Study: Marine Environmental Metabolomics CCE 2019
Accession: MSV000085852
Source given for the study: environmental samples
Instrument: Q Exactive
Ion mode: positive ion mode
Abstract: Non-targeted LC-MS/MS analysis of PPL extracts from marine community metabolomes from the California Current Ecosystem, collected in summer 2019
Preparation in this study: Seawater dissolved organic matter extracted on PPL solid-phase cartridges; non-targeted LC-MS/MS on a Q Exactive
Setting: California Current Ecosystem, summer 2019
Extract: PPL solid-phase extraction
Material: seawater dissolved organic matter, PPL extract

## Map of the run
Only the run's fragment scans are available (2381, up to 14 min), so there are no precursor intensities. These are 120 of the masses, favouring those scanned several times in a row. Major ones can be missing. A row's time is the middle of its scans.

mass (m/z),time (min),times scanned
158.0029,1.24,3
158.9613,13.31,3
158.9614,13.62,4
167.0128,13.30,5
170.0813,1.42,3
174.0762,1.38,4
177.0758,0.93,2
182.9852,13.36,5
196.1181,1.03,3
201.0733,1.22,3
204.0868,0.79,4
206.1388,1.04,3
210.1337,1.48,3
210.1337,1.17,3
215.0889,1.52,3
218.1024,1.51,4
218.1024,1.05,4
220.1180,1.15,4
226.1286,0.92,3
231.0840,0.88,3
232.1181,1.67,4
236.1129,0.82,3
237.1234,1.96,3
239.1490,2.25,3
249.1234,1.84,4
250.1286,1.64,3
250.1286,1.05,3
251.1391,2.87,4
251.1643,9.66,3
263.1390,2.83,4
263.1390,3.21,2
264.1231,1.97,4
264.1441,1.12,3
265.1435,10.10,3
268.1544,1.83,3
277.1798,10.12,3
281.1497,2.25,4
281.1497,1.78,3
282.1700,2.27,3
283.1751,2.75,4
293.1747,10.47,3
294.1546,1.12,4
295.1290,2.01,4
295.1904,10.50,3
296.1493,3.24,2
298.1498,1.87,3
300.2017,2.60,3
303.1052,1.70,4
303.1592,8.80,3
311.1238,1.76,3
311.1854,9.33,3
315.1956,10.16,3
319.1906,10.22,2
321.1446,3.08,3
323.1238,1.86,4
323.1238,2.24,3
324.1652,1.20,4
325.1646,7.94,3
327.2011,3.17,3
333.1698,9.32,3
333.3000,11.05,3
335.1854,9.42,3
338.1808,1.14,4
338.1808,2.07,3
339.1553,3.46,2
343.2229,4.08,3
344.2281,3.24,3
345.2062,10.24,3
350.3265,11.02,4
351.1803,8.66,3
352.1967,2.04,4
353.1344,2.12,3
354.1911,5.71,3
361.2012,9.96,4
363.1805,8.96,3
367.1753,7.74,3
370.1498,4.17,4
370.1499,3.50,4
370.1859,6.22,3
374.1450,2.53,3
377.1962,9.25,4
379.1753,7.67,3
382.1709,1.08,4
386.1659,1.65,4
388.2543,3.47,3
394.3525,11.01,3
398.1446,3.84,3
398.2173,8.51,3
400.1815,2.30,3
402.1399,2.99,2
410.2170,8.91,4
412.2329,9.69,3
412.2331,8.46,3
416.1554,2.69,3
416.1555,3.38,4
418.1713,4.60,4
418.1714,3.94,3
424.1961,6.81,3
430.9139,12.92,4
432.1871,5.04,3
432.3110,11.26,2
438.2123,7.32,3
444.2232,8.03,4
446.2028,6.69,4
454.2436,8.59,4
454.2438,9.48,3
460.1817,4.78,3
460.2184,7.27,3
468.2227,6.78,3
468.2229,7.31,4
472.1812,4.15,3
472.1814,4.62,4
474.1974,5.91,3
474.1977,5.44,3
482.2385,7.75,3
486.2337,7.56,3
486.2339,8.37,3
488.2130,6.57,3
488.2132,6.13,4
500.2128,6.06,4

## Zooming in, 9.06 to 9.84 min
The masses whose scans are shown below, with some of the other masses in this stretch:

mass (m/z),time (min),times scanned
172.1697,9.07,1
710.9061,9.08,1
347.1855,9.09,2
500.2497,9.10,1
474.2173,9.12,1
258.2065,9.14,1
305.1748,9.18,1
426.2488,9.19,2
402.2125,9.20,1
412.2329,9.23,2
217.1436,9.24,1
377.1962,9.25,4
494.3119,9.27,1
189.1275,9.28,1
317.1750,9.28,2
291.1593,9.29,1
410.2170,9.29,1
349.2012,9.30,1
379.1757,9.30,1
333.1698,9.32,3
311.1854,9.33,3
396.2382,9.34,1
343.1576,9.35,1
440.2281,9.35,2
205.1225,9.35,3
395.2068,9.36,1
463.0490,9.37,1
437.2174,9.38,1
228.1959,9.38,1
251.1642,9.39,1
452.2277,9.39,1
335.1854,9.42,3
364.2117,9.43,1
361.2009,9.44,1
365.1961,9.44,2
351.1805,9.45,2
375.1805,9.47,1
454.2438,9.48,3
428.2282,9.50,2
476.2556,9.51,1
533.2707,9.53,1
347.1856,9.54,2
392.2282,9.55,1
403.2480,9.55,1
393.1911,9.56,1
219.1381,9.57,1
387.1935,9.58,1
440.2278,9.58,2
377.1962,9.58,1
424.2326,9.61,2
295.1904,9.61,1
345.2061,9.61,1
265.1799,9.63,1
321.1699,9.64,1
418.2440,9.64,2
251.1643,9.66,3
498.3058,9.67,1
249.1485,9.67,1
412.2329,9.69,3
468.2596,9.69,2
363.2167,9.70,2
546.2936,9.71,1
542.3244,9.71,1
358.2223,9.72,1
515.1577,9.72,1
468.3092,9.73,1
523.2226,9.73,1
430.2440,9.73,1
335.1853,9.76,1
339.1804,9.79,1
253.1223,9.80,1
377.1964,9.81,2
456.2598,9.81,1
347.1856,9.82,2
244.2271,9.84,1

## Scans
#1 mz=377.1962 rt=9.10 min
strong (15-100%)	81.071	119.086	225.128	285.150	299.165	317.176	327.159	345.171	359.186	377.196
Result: The ion is C21H29O6+.
Peak assignments: 81.071 C6H9+ | 119.086 C9H11+ | 225.128 C16H17O+ loss of C5H12O5 | 285.150 C18H21O3+ loss of C3H8O3 | 299.165 C19H23O3+ loss of C2H6O3 | 317.176 C19H25O4+ loss of C2H4O2 | 327.159 C20H23O4+ | 345.171 C20H25O5+ loss of CH4O | 359.186 C21H27O5+ loss of H2O | 377.196 C21H29O6+ precursor

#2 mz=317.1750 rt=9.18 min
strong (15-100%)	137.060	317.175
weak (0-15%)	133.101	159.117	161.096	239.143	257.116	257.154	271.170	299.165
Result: The ion is C19H25O4+.
Peak assignments: 133.101 C10H13+ loss of C9H12O4 | 137.060 C8H9O2+ loss of C11H16O2 | 159.117 C12H15+ loss of C7H10O4 | 161.096 C11H13O+ loss of C8H12O3 | 239.143 C17H19O+ loss of C2H6O3 | 257.154 C17H21O2+ loss of C2H4O2 | 271.170 C18H23O2+ loss of CH2O2 | 299.165 C19H23O3+ loss of H2O | 317.175 C19H25O4+ precursor

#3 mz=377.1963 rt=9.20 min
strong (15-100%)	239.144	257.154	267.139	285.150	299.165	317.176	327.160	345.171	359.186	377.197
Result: The ion is C21H29O6+.
Peak assignments: 239.144 C17H19O+ loss of C4H10O5 | 257.154 C17H21O2+ loss of C4H8O4 | 267.139 C18H19O2+ | 285.150 C18H21O3+ loss of C3H8O3 | 299.165 C19H23O3+ loss of C2H6O3 | 317.176 C19H25O4+ loss of C2H4O2 | 327.160 C20H23O4+ | 345.171 C20H25O5+ loss of CH4O | 359.186 C21H27O5+ loss of H2O | 377.197 C21H29O6+ precursor

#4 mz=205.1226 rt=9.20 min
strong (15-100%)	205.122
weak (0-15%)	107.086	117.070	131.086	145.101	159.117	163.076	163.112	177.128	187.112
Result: The ion is C13H17O2+.
Peak assignments: 107.086 C8H11+ loss of C5H6O2 | 117.070 C9H9+ loss of C4H8O2 | 131.086 C10H11+ loss of C3H6O2 | 145.101 C11H13+ loss of C2H4O2 | 159.117 C12H15+ loss of CH2O2 | 163.076 C10H11O2+ loss of C3H6 | 163.112 C11H15O+ loss of C2H2O | 177.128 C12H17O+ loss of CO | 187.112 C13H15O+ loss of H2O | 205.122 C13H17O2+ precursor

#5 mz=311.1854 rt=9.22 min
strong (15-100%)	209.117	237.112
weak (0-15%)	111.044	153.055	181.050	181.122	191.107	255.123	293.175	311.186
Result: Ion C17H27O5+, likely [M+H]+ of C17H26O5; structure open.
Peak assignments: 111.044 C6H7O2+ | 153.055 C8H9O3+ loss of C9H18O2 | 181.050 C9H9O4+ loss of C8H18O | 191.107 C12H15O2+ loss of C5H12O3 | 209.117 C12H17O3+ loss of C5H10O2 | 237.112 C13H17O4+ loss of C4H10O | 255.123 C13H19O5+ loss of C4H8 | 293.175 C17H25O4+ loss of H2O | 311.186 C17H27O5+ precursor

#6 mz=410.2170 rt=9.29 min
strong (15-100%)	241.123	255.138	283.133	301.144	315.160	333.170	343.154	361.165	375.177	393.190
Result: Ion C21H32NO7+, likely [M+NH4]+ of C21H28O7; structure open.
Peak assignments: 283.133 C18H19O3+ | 301.144 C18H21O4+ | 315.160 C19H23O4+ | 333.170 C19H25O5+ loss of C2H7NO2 | 343.154 C20H23O5+ | 361.165 C20H25O6+

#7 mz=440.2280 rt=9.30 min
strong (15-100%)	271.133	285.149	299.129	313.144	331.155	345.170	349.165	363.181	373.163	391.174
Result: Ion C22H34NO8+, likely [M+NH4]+ of C22H30O8; structure open.
Peak assignments: 313.144 C19H21O4+ | 331.155 C19H23O5+ | 345.170 C20H25O5+ | 349.165 C19H25O6+ loss of C3H9NO2 | 363.181 C20H27O6+ loss of C2H7NO2

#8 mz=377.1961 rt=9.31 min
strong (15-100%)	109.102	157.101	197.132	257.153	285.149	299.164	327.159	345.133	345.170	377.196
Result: Ion C21H29O6+, likely [M+H]+ of C21H28O6; structure open.
Peak assignments: 109.102 C8H13+ | 157.101 C12H13+ | 197.132 C15H17+ loss of C6H12O6 | 285.149 C18H21O3+ loss of C3H8O3 | 327.159 C20H23O4+ | 345.170 C20H25O5+ loss of CH4O | 377.196 C21H29O6+ precursor

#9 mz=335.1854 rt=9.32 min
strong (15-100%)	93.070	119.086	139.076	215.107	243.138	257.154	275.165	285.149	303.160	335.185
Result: The ion is C19H27O5+.
Peak assignments: 93.070 C7H9+ | 119.086 C9H11+ | 139.076 C8H11O2+ loss of C11H16O3 | 215.107 C14H15O2+ loss of C5H12O3 | 243.138 C16H19O2+ loss of C3H8O3 | 257.154 C17H21O2+ loss of C2H6O3 | 275.165 C17H23O3+ loss of C2H4O2 | 285.149 C18H21O3+ | 303.160 C18H23O4+ loss of CH4O | 335.185 C19H27O5+ precursor

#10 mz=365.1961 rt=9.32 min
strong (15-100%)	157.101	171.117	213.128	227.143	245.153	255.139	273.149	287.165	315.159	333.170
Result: Ion C20H29O6+, likely [M+H]+ of C20H28O6; structure open.
Peak assignments: 157.101 C12H13+ | 171.117 C13H15+ loss of C7H14O6 | 213.128 C15H17O+ loss of C5H12O5 | 227.143 C16H19O+ loss of C4H10O5 | 245.153 C16H21O2+ loss of C4H8O4 | 255.139 C17H19O2+ | 273.149 C17H21O3+ loss of C3H8O3 | 287.165 C18H23O3+ loss of C2H6O3 | 315.159 C19H23O4+ | 333.170 C19H25O5+ loss of CH4O

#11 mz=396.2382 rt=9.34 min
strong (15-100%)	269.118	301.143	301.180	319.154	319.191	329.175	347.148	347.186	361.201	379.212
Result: Ion C21H34NO6+, likely [M+NH4]+ of C21H30O6; structure open.
Peak assignments: 301.143 C18H21O4+ | 301.180 C19H25O3+ | 319.154 C18H23O5+ | 319.191 C19H27O4+ loss of C2H7NO2 | 347.186 C20H27O5+ | 361.201 C21H29O5+ loss of H2O + NH3 | 379.212 C21H31O6+ loss of NH3

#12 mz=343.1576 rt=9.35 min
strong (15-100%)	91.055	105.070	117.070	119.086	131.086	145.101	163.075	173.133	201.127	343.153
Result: Small ions: 173.133 C13H17+, 145.101 C11H13+, 131.086 C10H11+, 119.086 C9H11+, 117.070 C9H9+, 105.070 C8H9+, 91.055 C7H7+. Possible markers: 91.055 (benzyl or tropylium). Formula: undetermined. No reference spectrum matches.

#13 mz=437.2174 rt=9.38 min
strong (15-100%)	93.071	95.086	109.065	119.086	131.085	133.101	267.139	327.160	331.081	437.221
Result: The ion is C23H33O8+. This ion alone may not settle the call.
Peak assignments: 93.071 C7H9+ | 95.086 C7H11+ | 109.065 C7H9O+ | 119.086 C9H11+ | 131.085 C10H11+ | 133.101 C10H13+ | 327.160 C20H23O4+ | 437.221 C23H33O8+ precursor

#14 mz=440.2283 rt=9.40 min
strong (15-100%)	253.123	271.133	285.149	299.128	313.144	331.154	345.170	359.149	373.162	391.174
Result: Ion C22H34NO8+, likely [M+NH4]+ of C22H30O8; structure open.
Peak assignments: 313.144 C19H21O4+ | 331.154 C19H23O5+ | 345.170 C20H25O5+ | 359.149 C20H23O6+

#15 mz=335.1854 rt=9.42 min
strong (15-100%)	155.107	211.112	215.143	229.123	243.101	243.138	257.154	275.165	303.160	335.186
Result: The ion is C19H27O5+.
Peak assignments: 155.107 C9H15O2+ loss of C10H12O3 | 215.143 C15H19O+ loss of C4H8O4 | 229.123 C15H17O2+ loss of C4H10O3 | 257.154 C17H21O2+ loss of C2H6O3 | 275.165 C17H23O3+ loss of C2H4O2 | 303.160 C18H23O4+ loss of CH4O | 335.186 C19H27O5+ precursor

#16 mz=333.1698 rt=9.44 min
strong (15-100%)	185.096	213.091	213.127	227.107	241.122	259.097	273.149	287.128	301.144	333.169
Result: The ion is C19H25O5+.
Peak assignments: 185.096 C13H13O+ loss of C6H12O4 | 213.091 C14H13O2+ loss of C5H12O3 | 213.127 C15H17O+ loss of C4H8O4 | 227.107 C15H15O2+ loss of C4H10O3 | 241.122 C16H17O2+ loss of C3H8O3 | 259.097 C15H15O4+ loss of C4H10O | 273.149 C17H21O3+ loss of C2H4O2 | 287.128 C17H19O4+ loss of C2H6O | 301.144 C18H21O4+ loss of CH4O | 333.169 C19H25O5+ precursor

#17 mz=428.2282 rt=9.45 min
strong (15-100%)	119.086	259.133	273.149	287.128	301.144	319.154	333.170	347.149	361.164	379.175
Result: Ion C21H34NO8+, likely [M+NH4]+ of C21H30O8; structure open.
Peak assignments: 119.086 C9H11+ | 301.144 C18H21O4+ | 319.154 C18H23O5+ | 333.170 C19H25O5+ | 347.149 C19H23O6+

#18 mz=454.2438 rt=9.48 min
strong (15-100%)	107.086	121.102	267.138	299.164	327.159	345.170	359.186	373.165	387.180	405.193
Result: The ion is C23H36NO8+.
Peak assignments: 107.086 C8H11+ | 121.102 C9H13+ | 327.159 C20H23O4+ | 345.170 C20H25O5+ | 359.186 C21H27O5+ | 373.165 C21H25O6+ | 405.193 C22H29O7+

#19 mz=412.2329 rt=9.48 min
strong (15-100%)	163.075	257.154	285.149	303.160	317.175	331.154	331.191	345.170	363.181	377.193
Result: The ion is C21H34NO7+.
Peak assignments: 163.075 C10H11O2+ | 285.149 C18H21O3+ | 303.160 C18H23O4+ | 317.175 C19H25O4+ | 331.191 C20H27O4+ | 345.170 C20H25O5+ | 363.181 C20H27O6+

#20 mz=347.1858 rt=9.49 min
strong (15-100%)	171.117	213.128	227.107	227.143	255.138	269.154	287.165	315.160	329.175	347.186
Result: The ion is C20H27O5+.
Peak assignments: 171.117 C13H15+ loss of C7H12O5 | 213.128 C15H17O+ loss of C5H10O4 | 227.107 C15H15O2+ loss of C5H12O3 | 227.143 C16H19O+ loss of C4H8O4 | 255.138 C17H19O2+ loss of C3H8O3 | 269.154 C18H21O2+ loss of C2H6O3 | 287.165 C18H23O3+ loss of C2H4O2 | 315.160 C19H23O4+ loss of CH4O | 329.175 C20H25O4+ loss of H2O | 347.186 C20H27O5+ precursor

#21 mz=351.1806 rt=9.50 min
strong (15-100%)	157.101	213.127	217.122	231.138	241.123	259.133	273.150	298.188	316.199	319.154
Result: Ion C19H27O6+, likely [M+H]+ of C19H26O6; structure open.
Peak assignments: 157.101 C12H13+ loss of C7H14O6 | 213.127 C15H17O+ loss of C4H10O5 | 217.122 C14H17O2+ loss of C5H10O4 | 231.138 C15H19O2+ loss of C4H8O4 | 241.123 C16H17O2+ | 259.133 C16H19O3+ loss of C3H8O3 | 273.150 C17H21O3+ loss of C2H6O3 | 319.154 C18H23O5+ loss of CH4O

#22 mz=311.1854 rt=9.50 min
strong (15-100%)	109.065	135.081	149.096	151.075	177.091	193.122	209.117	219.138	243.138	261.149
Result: The ion is C17H27O5+.
Peak assignments: 109.065 C7H9O+ | 135.081 C9H11O+ loss of C8H16O4 | 149.096 C10H13O+ loss of C7H14O4 | 151.075 C9H11O2+ loss of C8H16O3 | 177.091 C11H13O2+ loss of C6H14O3 | 193.122 C12H17O2+ loss of C5H10O3 | 209.117 C12H17O3+ loss of C5H10O2 | 219.138 C14H19O2+ loss of C3H8O3 | 243.138 C16H19O2+ | 261.149 C16H21O3+

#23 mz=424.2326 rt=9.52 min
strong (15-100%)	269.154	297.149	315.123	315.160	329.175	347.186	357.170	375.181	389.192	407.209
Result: Ion C22H34NO7+, likely [M+NH4]+ of C22H30O7; structure open.
Peak assignments: 297.149 C19H21O3+ | 315.160 C19H23O4+ | 329.175 C20H25O4+ | 347.186 C20H27O5+ loss of C2H7NO2 | 357.170 C21H25O5+ | 375.181 C21H27O6+

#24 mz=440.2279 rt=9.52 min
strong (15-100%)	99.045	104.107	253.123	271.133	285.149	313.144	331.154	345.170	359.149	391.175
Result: The ion is C22H34NO8+.
Peak assignments: 99.045 C5H7O2+ | 313.144 C19H21O4+ | 331.154 C19H23O5+ | 345.170 C20H25O5+

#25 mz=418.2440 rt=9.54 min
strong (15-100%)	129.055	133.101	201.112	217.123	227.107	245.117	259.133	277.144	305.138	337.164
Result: The ion is C20H36NO8+. This scan alone may not settle the call.
Peak assignments: 129.055 C6H9O3+ | 133.101 C10H13+ | 217.123 C14H17O2+ | 227.107 C15H15O2+

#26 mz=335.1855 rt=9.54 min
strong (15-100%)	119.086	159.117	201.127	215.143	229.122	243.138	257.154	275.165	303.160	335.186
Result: The ion is C19H27O5+.
Peak assignments: 119.086 C9H11+ | 159.117 C12H15+ loss of C7H12O5 | 201.127 C14H17O+ loss of C5H10O4 | 215.143 C15H19O+ loss of C4H8O4 | 229.122 C15H17O2+ loss of C4H10O3 | 243.138 C16H19O2+ loss of C3H8O3 | 257.154 C17H21O2+ loss of C2H6O3 | 275.165 C17H23O3+ loss of C2H4O2 | 303.160 C18H23O4+ loss of CH4O | 335.186 C19H27O5+ precursor

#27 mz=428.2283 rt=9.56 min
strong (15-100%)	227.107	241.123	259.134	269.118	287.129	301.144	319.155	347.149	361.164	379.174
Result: Ion C21H34NO8+, likely [M+NH4]+ of C21H30O8; structure open.
Peak assignments: 227.107 C15H15O2+ | 301.144 C18H21O4+ | 319.155 C18H23O5+ | 347.149 C19H23O6+

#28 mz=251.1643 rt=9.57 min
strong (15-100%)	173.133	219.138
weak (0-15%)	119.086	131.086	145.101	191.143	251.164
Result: Ion C15H23O3+, likely [M+H]+ of C15H22O3; structure open.
Candidates for C15H22O3 [M+H]+, with the chance of each: 6% C=C1C2CCC(C)(C)C1CCC(=O)C2C(=O)OC | 4% 3-(2-adamantyl)-2-(methoxymethyl)prop-2-enoic acid, COCC(=CC1C2CC3CC(C2)CC1C3)C(=O)O | 90% other
Peak assignments: 131.086 C10H11+ loss of C5H12O3 | 145.101 C11H13+ loss of C4H10O3 | 173.133 C13H17+ loss of C2H6O3 | 191.143 C13H19O+ loss of C2H4O2 | 219.138 C14H19O2+ loss of CH4O | 251.164 C15H23O3+ precursor

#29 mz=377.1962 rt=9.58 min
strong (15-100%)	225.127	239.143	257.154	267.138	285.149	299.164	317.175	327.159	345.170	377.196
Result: Ion C21H29O6+, likely [M+H]+ of C21H28O6; structure open.
Peak assignments: 225.127 C16H17O+ loss of C5H12O5 | 239.143 C17H19O+ loss of C4H10O5 | 257.154 C17H21O2+ loss of C4H8O4 | 267.138 C18H19O2+ | 285.149 C18H21O3+ loss of C3H8O3 | 299.164 C19H23O3+ loss of C2H6O3 | 317.175 C19H25O4+ loss of C2H4O2 | 327.159 C20H23O4+ | 345.170 C20H25O5+ loss of CH4O | 377.196 C21H29O6+ precursor

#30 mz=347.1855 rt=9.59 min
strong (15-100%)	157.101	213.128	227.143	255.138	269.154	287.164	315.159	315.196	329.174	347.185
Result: The ion is C20H27O5+.
Peak assignments: 157.101 C12H13+ loss of C8H14O5 | 213.128 C15H17O+ loss of C5H10O4 | 227.143 C16H19O+ loss of C4H8O4 | 255.138 C17H19O2+ loss of C3H8O3 | 269.154 C18H21O2+ loss of C2H6O3 | 287.164 C18H23O3+ loss of C2H4O2 | 347.185 C20H27O5+ precursor

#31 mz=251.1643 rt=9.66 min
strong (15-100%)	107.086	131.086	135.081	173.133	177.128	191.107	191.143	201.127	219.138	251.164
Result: Ion C15H23O3+, likely [M+H]+ of C15H22O3; structure open.
Peak assignments: 107.086 C8H11+ loss of C7H12O3 | 131.086 C10H11+ loss of C5H12O3 | 135.081 C9H11O+ loss of C6H12O2 | 173.133 C13H17+ loss of C2H6O3 | 177.128 C12H17O+ loss of C3H6O2 | 191.107 C12H15O2+ loss of C3H8O | 191.143 C13H19O+ loss of C2H4O2 | 201.127 C14H17O+ | 219.138 C14H19O2+ loss of CH4O | 251.164 C15H23O3+ precursor

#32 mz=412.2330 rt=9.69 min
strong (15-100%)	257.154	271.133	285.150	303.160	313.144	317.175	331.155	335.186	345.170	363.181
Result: Ion C21H34NO7+, likely [M+NH4]+ of C21H30O7; structure open.
Peak assignments: 285.150 C18H21O3+ | 303.160 C18H23O4+ | 313.144 C19H21O4+ | 317.175 C19H25O4+ | 331.155 C19H23O5+ | 335.186 C19H27O5+ loss of C2H7NO2 | 345.170 C20H25O5+ | 363.181 C20H27O6+

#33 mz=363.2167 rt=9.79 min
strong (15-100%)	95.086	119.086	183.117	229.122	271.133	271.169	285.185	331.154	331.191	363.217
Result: The ion is C21H31O5+.
Peak assignments: 95.086 C7H11+ | 119.086 C9H11+ | 183.117 C14H15+ loss of C7H16O5 | 229.122 C15H17O2+ loss of C6H14O3 | 271.169 C18H23O2+ loss of C3H8O3 | 285.185 C19H25O2+ loss of C2H6O3 | 331.191 C20H27O4+ loss of CH4O | 363.217 C21H31O5+ precursor

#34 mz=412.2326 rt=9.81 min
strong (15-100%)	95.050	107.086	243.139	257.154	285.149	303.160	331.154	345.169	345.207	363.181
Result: Ion C21H34NO7+, likely [M+NH4]+ of C21H30O7; structure open.
Peak assignments: 95.050 C6H7O+ | 107.086 C8H11+ | 285.149 C18H21O3+ | 303.160 C18H23O4+ | 331.154 C19H23O5+ | 363.181 C20H27O6+

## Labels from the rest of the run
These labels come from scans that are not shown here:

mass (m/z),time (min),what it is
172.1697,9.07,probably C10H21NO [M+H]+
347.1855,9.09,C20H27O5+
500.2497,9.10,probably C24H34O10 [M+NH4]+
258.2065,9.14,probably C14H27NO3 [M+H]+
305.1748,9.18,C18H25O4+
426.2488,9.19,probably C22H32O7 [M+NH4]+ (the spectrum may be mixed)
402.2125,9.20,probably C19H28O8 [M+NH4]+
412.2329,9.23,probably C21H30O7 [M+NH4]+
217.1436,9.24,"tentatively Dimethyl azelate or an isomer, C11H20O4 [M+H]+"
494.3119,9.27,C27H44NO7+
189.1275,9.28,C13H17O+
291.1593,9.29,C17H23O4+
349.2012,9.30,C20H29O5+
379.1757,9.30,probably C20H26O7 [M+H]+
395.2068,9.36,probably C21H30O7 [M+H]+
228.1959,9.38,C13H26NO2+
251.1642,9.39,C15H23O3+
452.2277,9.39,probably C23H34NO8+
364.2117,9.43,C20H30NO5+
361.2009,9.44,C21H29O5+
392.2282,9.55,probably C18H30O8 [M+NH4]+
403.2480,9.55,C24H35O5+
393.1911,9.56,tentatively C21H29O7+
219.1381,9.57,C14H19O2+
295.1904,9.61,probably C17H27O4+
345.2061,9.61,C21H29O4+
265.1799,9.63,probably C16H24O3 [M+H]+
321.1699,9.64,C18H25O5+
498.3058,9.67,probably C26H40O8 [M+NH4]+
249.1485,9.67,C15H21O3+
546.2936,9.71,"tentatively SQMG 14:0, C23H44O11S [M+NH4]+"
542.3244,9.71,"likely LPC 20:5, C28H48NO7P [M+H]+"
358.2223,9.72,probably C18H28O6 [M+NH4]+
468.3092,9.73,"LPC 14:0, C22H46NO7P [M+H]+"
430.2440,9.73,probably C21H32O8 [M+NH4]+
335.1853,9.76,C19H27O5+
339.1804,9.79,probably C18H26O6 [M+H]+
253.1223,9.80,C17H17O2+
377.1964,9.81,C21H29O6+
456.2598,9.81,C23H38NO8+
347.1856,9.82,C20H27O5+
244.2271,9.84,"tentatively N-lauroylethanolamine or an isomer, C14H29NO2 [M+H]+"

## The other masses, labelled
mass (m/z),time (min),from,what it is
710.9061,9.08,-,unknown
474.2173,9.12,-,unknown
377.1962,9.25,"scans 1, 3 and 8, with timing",probably [M+H-H2O]+ of the molecule that gives 412.2329 (C21H30O7)
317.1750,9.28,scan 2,C19H25O4+
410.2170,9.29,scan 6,probably C21H28O7 [M+NH4]+
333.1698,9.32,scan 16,C19H25O5+
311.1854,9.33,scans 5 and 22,probably C17H26O5 [M+H]+
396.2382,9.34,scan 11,probably C21H30O6 [M+NH4]+
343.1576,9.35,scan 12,unknown
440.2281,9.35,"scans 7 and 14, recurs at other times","probably C22H30O8 [M+NH4]+ (perhaps background, or a peak's tail)"
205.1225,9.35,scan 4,C13H17O2+
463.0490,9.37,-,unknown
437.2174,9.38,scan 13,probably C23H33O8+
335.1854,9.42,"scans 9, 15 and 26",C19H27O5+
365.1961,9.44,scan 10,probably C20H28O6 [M+H]+
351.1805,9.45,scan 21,probably C19H26O6 [M+H]+
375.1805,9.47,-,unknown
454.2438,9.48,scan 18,C23H36NO8+
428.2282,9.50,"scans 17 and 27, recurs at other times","probably C21H30O8 [M+NH4]+ (perhaps background, or a peak's tail)"
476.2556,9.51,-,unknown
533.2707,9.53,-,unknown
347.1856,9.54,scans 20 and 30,C20H27O5+
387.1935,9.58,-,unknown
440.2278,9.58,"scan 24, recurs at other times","C22H34NO8+ (perhaps background, or a peak's tail)"
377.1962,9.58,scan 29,probably C21H28O6 [M+H]+
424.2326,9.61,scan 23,probably C22H30O7 [M+NH4]+
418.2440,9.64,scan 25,probably C20H36NO8+
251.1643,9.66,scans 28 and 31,probably C15H22O3 [M+H]+
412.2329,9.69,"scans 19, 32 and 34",probably C21H30O7 [M+NH4]+
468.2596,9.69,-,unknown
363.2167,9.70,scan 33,C21H31O5+
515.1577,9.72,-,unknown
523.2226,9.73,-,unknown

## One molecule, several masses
- At 9.23 min, 2 masses probably come from one molecule, C21H30O7: 412.2329 [M+NH4]+ and 377.1962 [M+H-H2O]+.